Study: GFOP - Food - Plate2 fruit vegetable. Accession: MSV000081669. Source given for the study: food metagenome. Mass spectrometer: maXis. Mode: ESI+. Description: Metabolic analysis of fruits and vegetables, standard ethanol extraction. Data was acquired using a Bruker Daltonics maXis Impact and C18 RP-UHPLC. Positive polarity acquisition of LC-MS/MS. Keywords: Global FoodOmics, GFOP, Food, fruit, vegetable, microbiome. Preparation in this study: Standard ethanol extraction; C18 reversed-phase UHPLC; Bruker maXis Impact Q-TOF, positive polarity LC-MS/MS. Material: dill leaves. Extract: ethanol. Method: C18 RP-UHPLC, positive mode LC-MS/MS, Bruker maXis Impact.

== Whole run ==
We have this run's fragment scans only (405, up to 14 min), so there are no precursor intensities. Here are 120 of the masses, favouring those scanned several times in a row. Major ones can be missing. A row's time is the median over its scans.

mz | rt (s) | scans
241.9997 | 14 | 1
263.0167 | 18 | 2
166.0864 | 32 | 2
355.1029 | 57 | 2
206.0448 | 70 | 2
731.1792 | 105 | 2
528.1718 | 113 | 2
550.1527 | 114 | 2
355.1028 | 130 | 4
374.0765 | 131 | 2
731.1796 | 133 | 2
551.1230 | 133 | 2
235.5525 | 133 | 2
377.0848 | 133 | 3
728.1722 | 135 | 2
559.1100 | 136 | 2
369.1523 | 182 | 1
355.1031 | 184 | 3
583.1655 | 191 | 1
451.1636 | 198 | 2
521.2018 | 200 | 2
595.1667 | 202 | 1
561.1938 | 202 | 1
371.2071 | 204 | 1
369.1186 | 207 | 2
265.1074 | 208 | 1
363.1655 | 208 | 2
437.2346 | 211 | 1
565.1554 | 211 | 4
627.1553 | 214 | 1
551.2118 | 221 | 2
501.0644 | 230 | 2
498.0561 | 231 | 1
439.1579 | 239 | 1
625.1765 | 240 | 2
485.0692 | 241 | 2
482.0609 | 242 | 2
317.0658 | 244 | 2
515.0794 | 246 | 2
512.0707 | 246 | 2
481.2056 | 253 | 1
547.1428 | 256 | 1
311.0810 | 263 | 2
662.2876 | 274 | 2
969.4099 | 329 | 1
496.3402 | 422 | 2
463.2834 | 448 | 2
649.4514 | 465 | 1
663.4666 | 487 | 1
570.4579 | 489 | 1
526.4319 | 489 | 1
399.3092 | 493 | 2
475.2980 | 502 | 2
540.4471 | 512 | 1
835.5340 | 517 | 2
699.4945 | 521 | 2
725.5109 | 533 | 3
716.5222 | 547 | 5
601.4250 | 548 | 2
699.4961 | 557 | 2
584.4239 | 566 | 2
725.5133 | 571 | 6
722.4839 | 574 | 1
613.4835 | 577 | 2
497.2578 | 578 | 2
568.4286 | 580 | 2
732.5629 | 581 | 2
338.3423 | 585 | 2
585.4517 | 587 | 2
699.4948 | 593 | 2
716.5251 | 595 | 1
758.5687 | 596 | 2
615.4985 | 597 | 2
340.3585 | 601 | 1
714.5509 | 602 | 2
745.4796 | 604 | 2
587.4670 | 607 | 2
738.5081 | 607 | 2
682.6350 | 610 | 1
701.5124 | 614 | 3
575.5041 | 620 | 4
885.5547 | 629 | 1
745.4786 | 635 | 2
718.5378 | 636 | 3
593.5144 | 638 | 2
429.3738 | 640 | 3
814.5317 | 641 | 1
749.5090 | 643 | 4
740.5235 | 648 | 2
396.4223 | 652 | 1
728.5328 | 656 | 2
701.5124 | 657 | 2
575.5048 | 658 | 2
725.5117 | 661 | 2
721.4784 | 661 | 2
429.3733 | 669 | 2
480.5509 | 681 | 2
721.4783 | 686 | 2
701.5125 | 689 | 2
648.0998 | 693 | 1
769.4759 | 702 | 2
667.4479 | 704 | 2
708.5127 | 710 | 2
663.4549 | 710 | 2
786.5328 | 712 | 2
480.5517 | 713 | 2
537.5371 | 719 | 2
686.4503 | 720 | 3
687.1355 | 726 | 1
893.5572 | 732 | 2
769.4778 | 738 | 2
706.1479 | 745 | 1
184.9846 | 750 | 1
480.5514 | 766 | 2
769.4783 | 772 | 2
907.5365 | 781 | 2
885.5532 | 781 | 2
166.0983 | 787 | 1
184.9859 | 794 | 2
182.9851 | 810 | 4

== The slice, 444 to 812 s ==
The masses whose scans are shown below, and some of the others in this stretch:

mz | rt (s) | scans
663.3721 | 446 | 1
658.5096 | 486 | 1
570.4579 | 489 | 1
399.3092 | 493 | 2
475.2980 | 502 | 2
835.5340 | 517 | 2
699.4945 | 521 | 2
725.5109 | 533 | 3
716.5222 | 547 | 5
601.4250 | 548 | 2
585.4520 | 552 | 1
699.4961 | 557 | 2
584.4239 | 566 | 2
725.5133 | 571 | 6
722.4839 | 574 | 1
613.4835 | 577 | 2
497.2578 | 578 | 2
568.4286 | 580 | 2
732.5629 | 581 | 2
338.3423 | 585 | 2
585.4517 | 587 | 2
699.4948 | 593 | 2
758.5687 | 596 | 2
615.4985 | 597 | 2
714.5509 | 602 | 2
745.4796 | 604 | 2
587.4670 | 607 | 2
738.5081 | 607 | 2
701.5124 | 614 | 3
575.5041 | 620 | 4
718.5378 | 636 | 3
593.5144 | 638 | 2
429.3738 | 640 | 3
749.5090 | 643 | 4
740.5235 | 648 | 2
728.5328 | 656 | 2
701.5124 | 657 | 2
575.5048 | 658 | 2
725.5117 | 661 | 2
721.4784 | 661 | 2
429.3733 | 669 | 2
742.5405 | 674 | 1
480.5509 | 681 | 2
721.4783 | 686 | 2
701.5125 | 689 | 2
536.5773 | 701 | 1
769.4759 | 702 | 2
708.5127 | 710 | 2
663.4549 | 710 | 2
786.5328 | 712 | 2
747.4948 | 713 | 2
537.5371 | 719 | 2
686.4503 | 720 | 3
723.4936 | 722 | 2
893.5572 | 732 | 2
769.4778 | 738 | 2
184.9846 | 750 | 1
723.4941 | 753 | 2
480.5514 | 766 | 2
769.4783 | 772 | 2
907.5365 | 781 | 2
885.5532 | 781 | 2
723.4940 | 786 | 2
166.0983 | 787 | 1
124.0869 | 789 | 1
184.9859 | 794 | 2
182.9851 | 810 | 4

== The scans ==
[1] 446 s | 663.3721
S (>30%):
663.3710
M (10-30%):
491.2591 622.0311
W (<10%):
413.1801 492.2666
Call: Best ion formula, uncertain: C34H56NaO11+. This spectrum alone may not be enough to confirm it.

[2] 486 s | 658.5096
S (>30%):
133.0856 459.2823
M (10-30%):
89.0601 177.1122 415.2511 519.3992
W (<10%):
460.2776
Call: Ion C33H72NO11+, likely [M+NH4]+ of C33H68O11; structure open. Confidence 0.91. Class: Organooxygen compounds.
Structure candidates for C33H68O11 [M+NH4]+, most likely first: CCCCCCCCCCCC(C)OCCOCCOCCOCCOCCOCCOCCOCCOCCOCCO (13%); C13-Alcohol-10-ethoxylate, CCCCCCCCCCCCCOCCOCCOCCOCCOCCOCCOCCOCCOCCOCCO (11%); other (76%)
Peak formulas, by exact mass: m/z 89.0601 C4H9O2+; m/z 133.0856 C6H13O3+; m/z 177.1122 C8H17O4+

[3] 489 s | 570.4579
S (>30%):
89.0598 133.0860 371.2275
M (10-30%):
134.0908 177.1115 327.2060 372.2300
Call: Ion C29H64NO9+, likely [M+NH4]+ of C29H60O9; structure open. Confidence 0.94.
Structure candidates for C29H60O9 [M+NH4]+, most likely first: CCCCCCCCCCCC(C)OCCOCCOCCOCCOCCOCCOCCOCCO (26%); CCCCCCCCCCCCCOCCOCCOCCOCCOCCOCCOCCOCCO (14%); CCCCCCCCCCC(CC)OCCOCCOCCOCCOCCOCCOCCOCCO (in silico) (4%); CCCCCCC(CCCCCC)OCCOCCOCCOCCOCCOCCOCCOCCO (in silico) (3%); other (53%)
Peak formulas, by exact mass: m/z 89.0598 C4H9O2+; m/z 133.0860 C6H13O3+; m/z 177.1115 C8H17O4+; m/z 371.2275 C16H35O9+ (C13H29N lost)

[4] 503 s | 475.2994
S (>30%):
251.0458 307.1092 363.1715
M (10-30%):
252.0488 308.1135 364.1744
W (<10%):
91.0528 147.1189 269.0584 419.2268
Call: Ion C28H44O4P+, likely [M+H]+ of C28H43O4P; structure open. Confidence 0.90.
Peak formulas, by exact mass: m/z 251.0458 C12H12O4P+; m/z 307.1092 C16H20O4P+ (C12H24 lost); m/z 363.1715 C20H28O4P+ (C8H16 lost)

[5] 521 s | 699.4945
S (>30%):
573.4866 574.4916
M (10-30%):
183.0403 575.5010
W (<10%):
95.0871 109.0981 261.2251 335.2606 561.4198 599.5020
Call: [M+H]+ of C39H71O8P; a weak lead is CCC=CCC=CCC=CCCCCCCCC(=O)OC(COC(=O)CCCCCCCCCCCCCCC)COP(=O)(O)OCC or something close to it. This scan alone may not settle the call. Confidence 0.60.
Peak formulas, by exact mass: m/z 573.4866 C37H65O4+ (C2H7O4P lost); m/z 599.5020 C39H67O4+

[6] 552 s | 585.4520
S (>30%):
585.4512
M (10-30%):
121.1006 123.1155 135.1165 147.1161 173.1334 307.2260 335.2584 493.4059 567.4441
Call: Best ion formula, uncertain: C37H61O5+.
Peak formulas, by exact mass: m/z 121.1006 C9H13+; m/z 135.1165 C10H15+; m/z 147.1161 C11H15+; m/z 173.1334 C13H17+; m/z 307.2260 C19H31O3+; m/z 335.2584 C21H35O3+; m/z 493.4059 C34H53O2+ (C3H8O3 lost); m/z 585.4512 C37H61O5+ precursor

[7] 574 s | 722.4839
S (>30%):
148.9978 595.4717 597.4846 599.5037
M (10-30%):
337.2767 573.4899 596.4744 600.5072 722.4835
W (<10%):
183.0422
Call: Unassigned.

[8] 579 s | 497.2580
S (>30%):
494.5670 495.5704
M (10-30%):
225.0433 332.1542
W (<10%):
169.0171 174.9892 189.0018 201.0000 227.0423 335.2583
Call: No confident match or formula.

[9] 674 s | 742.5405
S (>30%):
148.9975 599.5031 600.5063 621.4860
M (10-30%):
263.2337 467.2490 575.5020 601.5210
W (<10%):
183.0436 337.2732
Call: [M+NH4]+ of C41H73O8P; a weak lead is CCCCCC=CCC=CCCCCCCCC(=O)OCC(COP(=O)(O)OCC)OC(=O)CCCCCCCC=CCC=CCCCCC or something close to it. Confidence 0.62.
Peak formulas, by exact mass: m/z 183.0436 C12H7O2+; m/z 337.2732 C21H37O3+; m/z 575.5020 C37H67O4+ (C4H10NO4P lost); m/z 599.5031 C39H67O4+; m/z 601.5210 C39H69O4+ (C2H8NO4P lost); m/z 621.4860 C34H70O7P+ (C7H7NO lost)

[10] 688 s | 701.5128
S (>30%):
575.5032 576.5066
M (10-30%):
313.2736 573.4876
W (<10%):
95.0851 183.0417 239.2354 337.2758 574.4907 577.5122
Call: [M+H]+ of C39H73O8P; a weak lead is 1-palmitoyl-2-linoleoyl-glycero-3-phosphoethanol, CCCCCC=CCC=CCCCCCCCC(=O)OC(COC(=O)CCCCCCCCCCCCCCC)COP(=O)(O)OCC or something close to it. Confidence 0.56.
Peak formulas, by exact mass: m/z 183.0417 C5H12O5P+; m/z 313.2736 C19H37O3+; m/z 573.4876 C37H65O4+; m/z 575.5032 C37H67O4+ (C2H7O4P lost)

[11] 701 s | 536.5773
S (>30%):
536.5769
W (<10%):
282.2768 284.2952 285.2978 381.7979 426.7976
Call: Best ion formula, uncertain: C36H74NO+. Confidence 0.70.
Structure candidates for C36H73NO [M+H]+, most likely first: N-octadecyloctadecanamide, CCCCCCCCCCCCCCCCCCNC(=O)CCCCCCCCCCCCCCCCC (46%); 16-methyl-N-(16-methylheptadecyl)heptadecanamide, CC(C)CCCCCCCCCCCCCCCNC(=O)CCCCCCCCCCCCCCC(C)C (3%); other (51%)
Peak formulas, by exact mass: m/z 284.2952 C18H38NO+; m/z 536.5769 C36H74NO+ precursor

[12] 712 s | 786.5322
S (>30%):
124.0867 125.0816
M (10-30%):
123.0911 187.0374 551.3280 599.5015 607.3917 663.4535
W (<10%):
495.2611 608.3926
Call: Low-mass fragments fit 125.0816 C5H9N4+, 124.0867 C6H10N3+, 123.0911 C7H11N2+.

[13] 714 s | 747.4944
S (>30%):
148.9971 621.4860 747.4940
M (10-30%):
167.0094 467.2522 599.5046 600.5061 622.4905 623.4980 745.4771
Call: [M+Na]+ of C41H73O8P; a weak lead is CCCCCC=CCC=CCCCCCCCC(=O)OCC(COP(=O)(O)OCC)OC(=O)CCCCCCCC=CCC=CCCCCC or something close to it. Confidence 0.52. Class: Glycerophospholipids.
Peak formulas, by exact mass: m/z 148.9971 C2H7NaO4P+; m/z 467.2522 C23H41NaO6P+; m/z 599.5046 C39H67O4+ (C2H6NaO4P lost); m/z 747.4940 C41H73NaO8P+ precursor

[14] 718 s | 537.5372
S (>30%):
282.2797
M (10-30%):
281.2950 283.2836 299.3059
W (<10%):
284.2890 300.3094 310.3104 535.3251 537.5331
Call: [M+H]+ of C34H68N2O2; a weak lead is N-[2-(hexadecanoylamino)ethyl]hexadecanamide, CCCCCCCCCCCCCCCC(=O)NCCNC(=O)CCCCCCCCCCCCCCC or something close to it. Confidence 0.68.
Peak formulas, by exact mass: m/z 281.2950 C18H37N2+; m/z 282.2797 C18H36NO+; m/z 299.3059 C18H39N2O+; m/z 537.5331 C34H69N2O2+ precursor

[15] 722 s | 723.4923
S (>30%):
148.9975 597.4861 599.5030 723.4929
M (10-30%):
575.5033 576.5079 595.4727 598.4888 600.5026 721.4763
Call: [M+Na]+ of C39H73O8P; a weak lead is CCCCCC=CCC=CCCCCCCCC(=O)OCC(COP(=O)(O)OCC)OC(=O)CCCCCCCCCCCCCCC or something close to it. Confidence 0.53.
Peak formulas, by exact mass: m/z 148.9975 C2H7NaO4P+; m/z 599.5030 C37H68NaO4+ (C2H5O4P lost); m/z 723.4929 C39H73NaO8P+ precursor

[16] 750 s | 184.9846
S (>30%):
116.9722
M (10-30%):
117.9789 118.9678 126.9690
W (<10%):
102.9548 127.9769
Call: Likely inorganic or metal-containing ion. Confidence 0.80.

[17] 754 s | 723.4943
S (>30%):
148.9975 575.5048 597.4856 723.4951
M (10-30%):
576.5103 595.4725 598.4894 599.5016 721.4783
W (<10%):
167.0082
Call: [M+Na]+ of C39H73O8P; a weak lead is CCCCCC=CCC=CCCCCCCCC(=O)OCC(COP(=O)(O)OCC)OC(=O)CCCCCCCCCCCCCCC or something close to it. Confidence 0.53. Class: Glycerophospholipids.
Peak formulas, by exact mass: m/z 148.9975 C2H7NaO4P+; m/z 167.0082 C2H9NaO5P+; m/z 575.5048 C37H67O4+ (C2H6NaO4P lost); m/z 599.5016 C37H68NaO4+ (C2H5O4P lost); m/z 723.4951 C39H73NaO8P+ precursor

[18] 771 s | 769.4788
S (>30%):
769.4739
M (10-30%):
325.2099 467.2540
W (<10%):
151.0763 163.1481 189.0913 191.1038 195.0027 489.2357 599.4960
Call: Low-mass fragments fit 163.1481 C12H19+.

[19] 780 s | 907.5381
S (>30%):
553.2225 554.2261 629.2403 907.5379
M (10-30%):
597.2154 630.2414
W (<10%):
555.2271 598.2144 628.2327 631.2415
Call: Best ion formula, uncertain: C55H72N4NaO6+. Confidence 0.51.
Structure candidates for C55H72N4O6 [M+Na]+, most likely first: Pheophytin-b, C=Cc1c(C)c2cc3nc(c4c5[nH]c(cc6nc(cc1[nH]2)C(C=O)=C6CC)c(C)c5C(=O)C4C(=O)OC)C(CCC(=O)OCC=C(C)CCCC(C)CCCC(C)CCCC(C)C)C3C (12%); other (88%)

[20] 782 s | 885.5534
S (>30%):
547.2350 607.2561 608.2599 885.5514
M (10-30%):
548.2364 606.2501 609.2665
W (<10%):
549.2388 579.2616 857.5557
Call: Ion C55H73N4O6+, likely [M+H]+ of C55H72N4O6; structure open. Confidence 0.90. Class: Tetrapyrroles and derivatives.
Peak formulas, by exact mass: m/z 547.2350 C33H31N4O4+; m/z 607.2561 C35H35N4O6+; m/z 857.5557 C54H73N4O5+ (CO lost); m/z 885.5514 C55H73N4O6+ precursor

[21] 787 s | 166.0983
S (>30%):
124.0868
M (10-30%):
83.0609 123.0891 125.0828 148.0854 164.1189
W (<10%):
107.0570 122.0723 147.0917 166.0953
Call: Best ion formula, uncertain: C8H12N3O+. This scan alone may not settle the call. Confidence 0.68.
Peak formulas, by exact mass: m/z 83.0609 C4H7N2+ (C4H5NO lost); m/z 124.0868 C6H10N3+ (C2H2O lost)

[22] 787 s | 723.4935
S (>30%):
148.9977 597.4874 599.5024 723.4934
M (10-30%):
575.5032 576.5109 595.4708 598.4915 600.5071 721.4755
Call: The ion is C41H72O8P+. This scan alone may not settle the call.

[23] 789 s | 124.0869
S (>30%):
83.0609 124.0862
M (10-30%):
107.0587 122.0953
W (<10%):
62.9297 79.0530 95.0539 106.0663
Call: The ion is C6H10N3+. This scan alone may not settle the call.

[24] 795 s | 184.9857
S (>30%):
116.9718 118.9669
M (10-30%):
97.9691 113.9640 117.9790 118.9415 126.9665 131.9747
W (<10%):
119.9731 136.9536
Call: Likely inorganic or metal-containing ion. Confidence 0.80.

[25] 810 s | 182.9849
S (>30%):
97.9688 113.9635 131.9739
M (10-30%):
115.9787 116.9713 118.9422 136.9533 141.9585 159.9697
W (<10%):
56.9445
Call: Likely inorganic or metal-containing ion. Confidence 0.80.

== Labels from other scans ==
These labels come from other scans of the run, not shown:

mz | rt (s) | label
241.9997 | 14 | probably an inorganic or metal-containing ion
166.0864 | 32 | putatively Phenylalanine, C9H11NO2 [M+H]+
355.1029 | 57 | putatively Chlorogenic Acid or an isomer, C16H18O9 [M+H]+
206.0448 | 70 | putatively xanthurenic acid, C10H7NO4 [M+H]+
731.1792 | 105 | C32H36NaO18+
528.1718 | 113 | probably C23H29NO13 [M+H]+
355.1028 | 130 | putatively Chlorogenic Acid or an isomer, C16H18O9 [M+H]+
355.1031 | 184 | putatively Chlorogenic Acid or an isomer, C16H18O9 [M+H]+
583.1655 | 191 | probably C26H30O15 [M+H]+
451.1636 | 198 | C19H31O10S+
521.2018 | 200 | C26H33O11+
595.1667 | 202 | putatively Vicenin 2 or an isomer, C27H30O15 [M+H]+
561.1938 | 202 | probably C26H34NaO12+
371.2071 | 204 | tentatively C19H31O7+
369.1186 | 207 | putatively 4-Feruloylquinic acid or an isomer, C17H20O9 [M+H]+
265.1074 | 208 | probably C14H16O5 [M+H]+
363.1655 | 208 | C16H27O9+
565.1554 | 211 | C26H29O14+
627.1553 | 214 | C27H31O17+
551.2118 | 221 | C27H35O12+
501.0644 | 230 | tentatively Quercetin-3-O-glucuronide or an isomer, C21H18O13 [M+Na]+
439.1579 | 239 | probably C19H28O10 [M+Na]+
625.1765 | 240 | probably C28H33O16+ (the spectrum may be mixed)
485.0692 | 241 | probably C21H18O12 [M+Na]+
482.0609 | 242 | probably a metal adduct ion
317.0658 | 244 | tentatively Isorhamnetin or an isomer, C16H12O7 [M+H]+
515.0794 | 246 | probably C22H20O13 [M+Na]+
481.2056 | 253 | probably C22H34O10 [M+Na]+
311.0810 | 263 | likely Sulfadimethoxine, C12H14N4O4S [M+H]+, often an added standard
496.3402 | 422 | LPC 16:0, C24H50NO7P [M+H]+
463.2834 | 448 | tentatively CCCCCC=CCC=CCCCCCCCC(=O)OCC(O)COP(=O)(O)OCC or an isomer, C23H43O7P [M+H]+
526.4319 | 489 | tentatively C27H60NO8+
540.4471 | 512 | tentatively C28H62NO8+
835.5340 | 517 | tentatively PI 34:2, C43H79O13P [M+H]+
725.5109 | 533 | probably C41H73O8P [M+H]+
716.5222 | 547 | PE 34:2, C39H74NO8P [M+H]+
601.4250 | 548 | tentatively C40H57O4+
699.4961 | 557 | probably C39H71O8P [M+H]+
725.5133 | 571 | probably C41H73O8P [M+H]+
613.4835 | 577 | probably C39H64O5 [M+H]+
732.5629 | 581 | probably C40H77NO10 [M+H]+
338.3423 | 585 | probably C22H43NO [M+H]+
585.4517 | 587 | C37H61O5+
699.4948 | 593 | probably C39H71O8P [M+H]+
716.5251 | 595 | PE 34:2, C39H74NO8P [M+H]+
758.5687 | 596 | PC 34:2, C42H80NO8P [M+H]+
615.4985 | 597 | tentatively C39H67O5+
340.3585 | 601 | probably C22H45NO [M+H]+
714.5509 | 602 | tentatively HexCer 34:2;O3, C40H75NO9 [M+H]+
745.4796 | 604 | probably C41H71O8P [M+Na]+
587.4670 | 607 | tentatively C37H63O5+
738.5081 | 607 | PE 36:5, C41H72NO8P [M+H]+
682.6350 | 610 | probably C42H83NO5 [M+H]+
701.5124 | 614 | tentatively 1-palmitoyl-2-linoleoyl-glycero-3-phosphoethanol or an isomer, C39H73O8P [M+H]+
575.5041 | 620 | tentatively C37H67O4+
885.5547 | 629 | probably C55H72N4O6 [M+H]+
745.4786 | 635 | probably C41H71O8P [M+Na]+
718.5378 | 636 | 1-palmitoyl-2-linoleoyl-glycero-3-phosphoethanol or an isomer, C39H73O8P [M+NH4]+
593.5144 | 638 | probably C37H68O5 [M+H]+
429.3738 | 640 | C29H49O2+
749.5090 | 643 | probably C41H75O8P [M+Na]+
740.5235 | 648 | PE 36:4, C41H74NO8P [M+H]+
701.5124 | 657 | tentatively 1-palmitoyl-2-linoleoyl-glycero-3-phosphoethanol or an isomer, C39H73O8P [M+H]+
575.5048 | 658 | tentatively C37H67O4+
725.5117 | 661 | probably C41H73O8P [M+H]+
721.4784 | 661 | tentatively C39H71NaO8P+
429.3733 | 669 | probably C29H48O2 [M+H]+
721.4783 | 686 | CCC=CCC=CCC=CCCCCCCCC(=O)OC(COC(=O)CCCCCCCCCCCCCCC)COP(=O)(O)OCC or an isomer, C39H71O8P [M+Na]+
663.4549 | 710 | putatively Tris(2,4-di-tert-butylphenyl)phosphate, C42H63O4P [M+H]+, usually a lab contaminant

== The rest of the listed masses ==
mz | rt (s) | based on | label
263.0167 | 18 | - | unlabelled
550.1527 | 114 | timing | probably [M+Na]+ of the molecule that gives 528.1718 (C23H29NO13)
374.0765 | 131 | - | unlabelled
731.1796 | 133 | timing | probably [2M+Na]+ of the molecule that gives 355.1028 (putatively Chlorogenic Acid or an isomer)
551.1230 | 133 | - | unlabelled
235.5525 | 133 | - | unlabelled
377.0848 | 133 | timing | probably [M+Na]+ of the molecule that gives 355.1028 (putatively Chlorogenic Acid or an isomer)
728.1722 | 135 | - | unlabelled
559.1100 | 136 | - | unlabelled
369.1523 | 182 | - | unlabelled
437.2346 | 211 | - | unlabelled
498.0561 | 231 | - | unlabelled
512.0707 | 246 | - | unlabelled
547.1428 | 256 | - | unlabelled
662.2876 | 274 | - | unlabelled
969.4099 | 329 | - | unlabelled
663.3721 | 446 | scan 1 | tentatively C34H56NaO11+
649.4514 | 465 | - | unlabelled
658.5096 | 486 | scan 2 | probably C33H68O11 [M+NH4]+
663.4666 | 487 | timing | probably [M+Na]+ of the molecule that gives 658.5096 (C33H68O11)
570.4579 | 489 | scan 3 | probably C29H60O9 [M+NH4]+
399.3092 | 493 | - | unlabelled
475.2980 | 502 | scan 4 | probably C28H43O4P [M+H]+
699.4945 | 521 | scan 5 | tentatively CCC=CCC=CCC=CCCCCCCCC(=O)OC(COC(=O)CCCCCCCCCCCCCCC)COP(=O)(O)OCC or an isomer, C39H71O8P [M+H]+
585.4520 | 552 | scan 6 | tentatively C37H61O5+
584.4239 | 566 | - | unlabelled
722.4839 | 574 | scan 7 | unlabelled
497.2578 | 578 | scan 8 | unlabelled
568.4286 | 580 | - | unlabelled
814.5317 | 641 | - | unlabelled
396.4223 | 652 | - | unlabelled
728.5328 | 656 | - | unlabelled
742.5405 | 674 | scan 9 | tentatively CCCCCC=CCC=CCCCCCCCC(=O)OCC(COP(=O)(O)OCC)OC(=O)CCCCCCCC=CCC=CCCCCC or an isomer, C41H73O8P [M+NH4]+
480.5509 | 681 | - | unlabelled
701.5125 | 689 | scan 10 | tentatively 1-palmitoyl-2-linoleoyl-glycero-3-phosphoethanol or an isomer, C39H73O8P [M+H]+
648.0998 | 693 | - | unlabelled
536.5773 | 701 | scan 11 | tentatively C36H74NO+
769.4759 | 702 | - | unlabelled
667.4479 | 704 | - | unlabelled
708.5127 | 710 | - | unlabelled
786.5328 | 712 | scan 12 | unlabelled
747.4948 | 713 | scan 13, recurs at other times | tentatively CCCCCC=CCC=CCCCCCCCC(=O)OCC(COP(=O)(O)OCC)OC(=O)CCCCCCCC=CCC=CCCCCC or an isomer, C41H73O8P [M+Na]+ (perhaps background, or a peak's tail)
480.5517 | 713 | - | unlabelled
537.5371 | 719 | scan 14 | tentatively N-[2-(hexadecanoylamino)ethyl]hexadecanamide or an isomer, C34H68N2O2 [M+H]+, usually a lab contaminant
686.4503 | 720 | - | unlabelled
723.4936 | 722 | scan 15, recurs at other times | tentatively CCCCCC=CCC=CCCCCCCCC(=O)OCC(COP(=O)(O)OCC)OC(=O)CCCCCCCCCCCCCCC or an isomer, C39H73O8P [M+Na]+ (perhaps background, or a peak's tail)
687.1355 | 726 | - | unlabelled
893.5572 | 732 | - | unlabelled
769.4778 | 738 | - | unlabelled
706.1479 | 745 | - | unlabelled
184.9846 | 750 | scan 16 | probably an inorganic or metal-containing ion
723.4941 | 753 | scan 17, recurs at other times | tentatively CCCCCC=CCC=CCCCCCCCC(=O)OCC(COP(=O)(O)OCC)OC(=O)CCCCCCCCCCCCCCC or an isomer, C39H73O8P [M+Na]+ (perhaps background, or a peak's tail)
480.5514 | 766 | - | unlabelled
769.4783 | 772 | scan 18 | unlabelled
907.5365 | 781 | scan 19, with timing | probably [M+Na]+ of the molecule that gives 885.5532 (C55H72N4O6)
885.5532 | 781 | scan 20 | probably C55H72N4O6 [M+H]+
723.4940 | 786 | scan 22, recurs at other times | probably C41H72O8P+ (perhaps background, or a peak's tail)
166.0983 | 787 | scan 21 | tentatively C8H12N3O+
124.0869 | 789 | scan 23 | probably C6H10N3+
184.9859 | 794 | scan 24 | probably an inorganic or metal-containing ion
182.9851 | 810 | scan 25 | probably an inorganic or metal-containing ion

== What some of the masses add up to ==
- At 113 s, 2 masses probably come from one molecule, C23H29NO13: 528.1718 [M+H]+ and 550.1527 [M+Na]+.
- At 130 s, 3 masses probably come from one molecule, putatively Chlorogenic Acid or an isomer (C16H18O9): 355.1028 [M+H]+, 377.0848 [M+Na]+ and 731.1796 [2M+Na]+.
- At 486 s, 2 masses probably come from one molecule, C33H68O11: 658.5096 [M+NH4]+ and 663.4666 [M+Na]+.
- At 781 s, 2 masses probably come from one molecule, C55H72N4O6: 885.5532 [M+H]+ and 907.5365 [M+Na]+.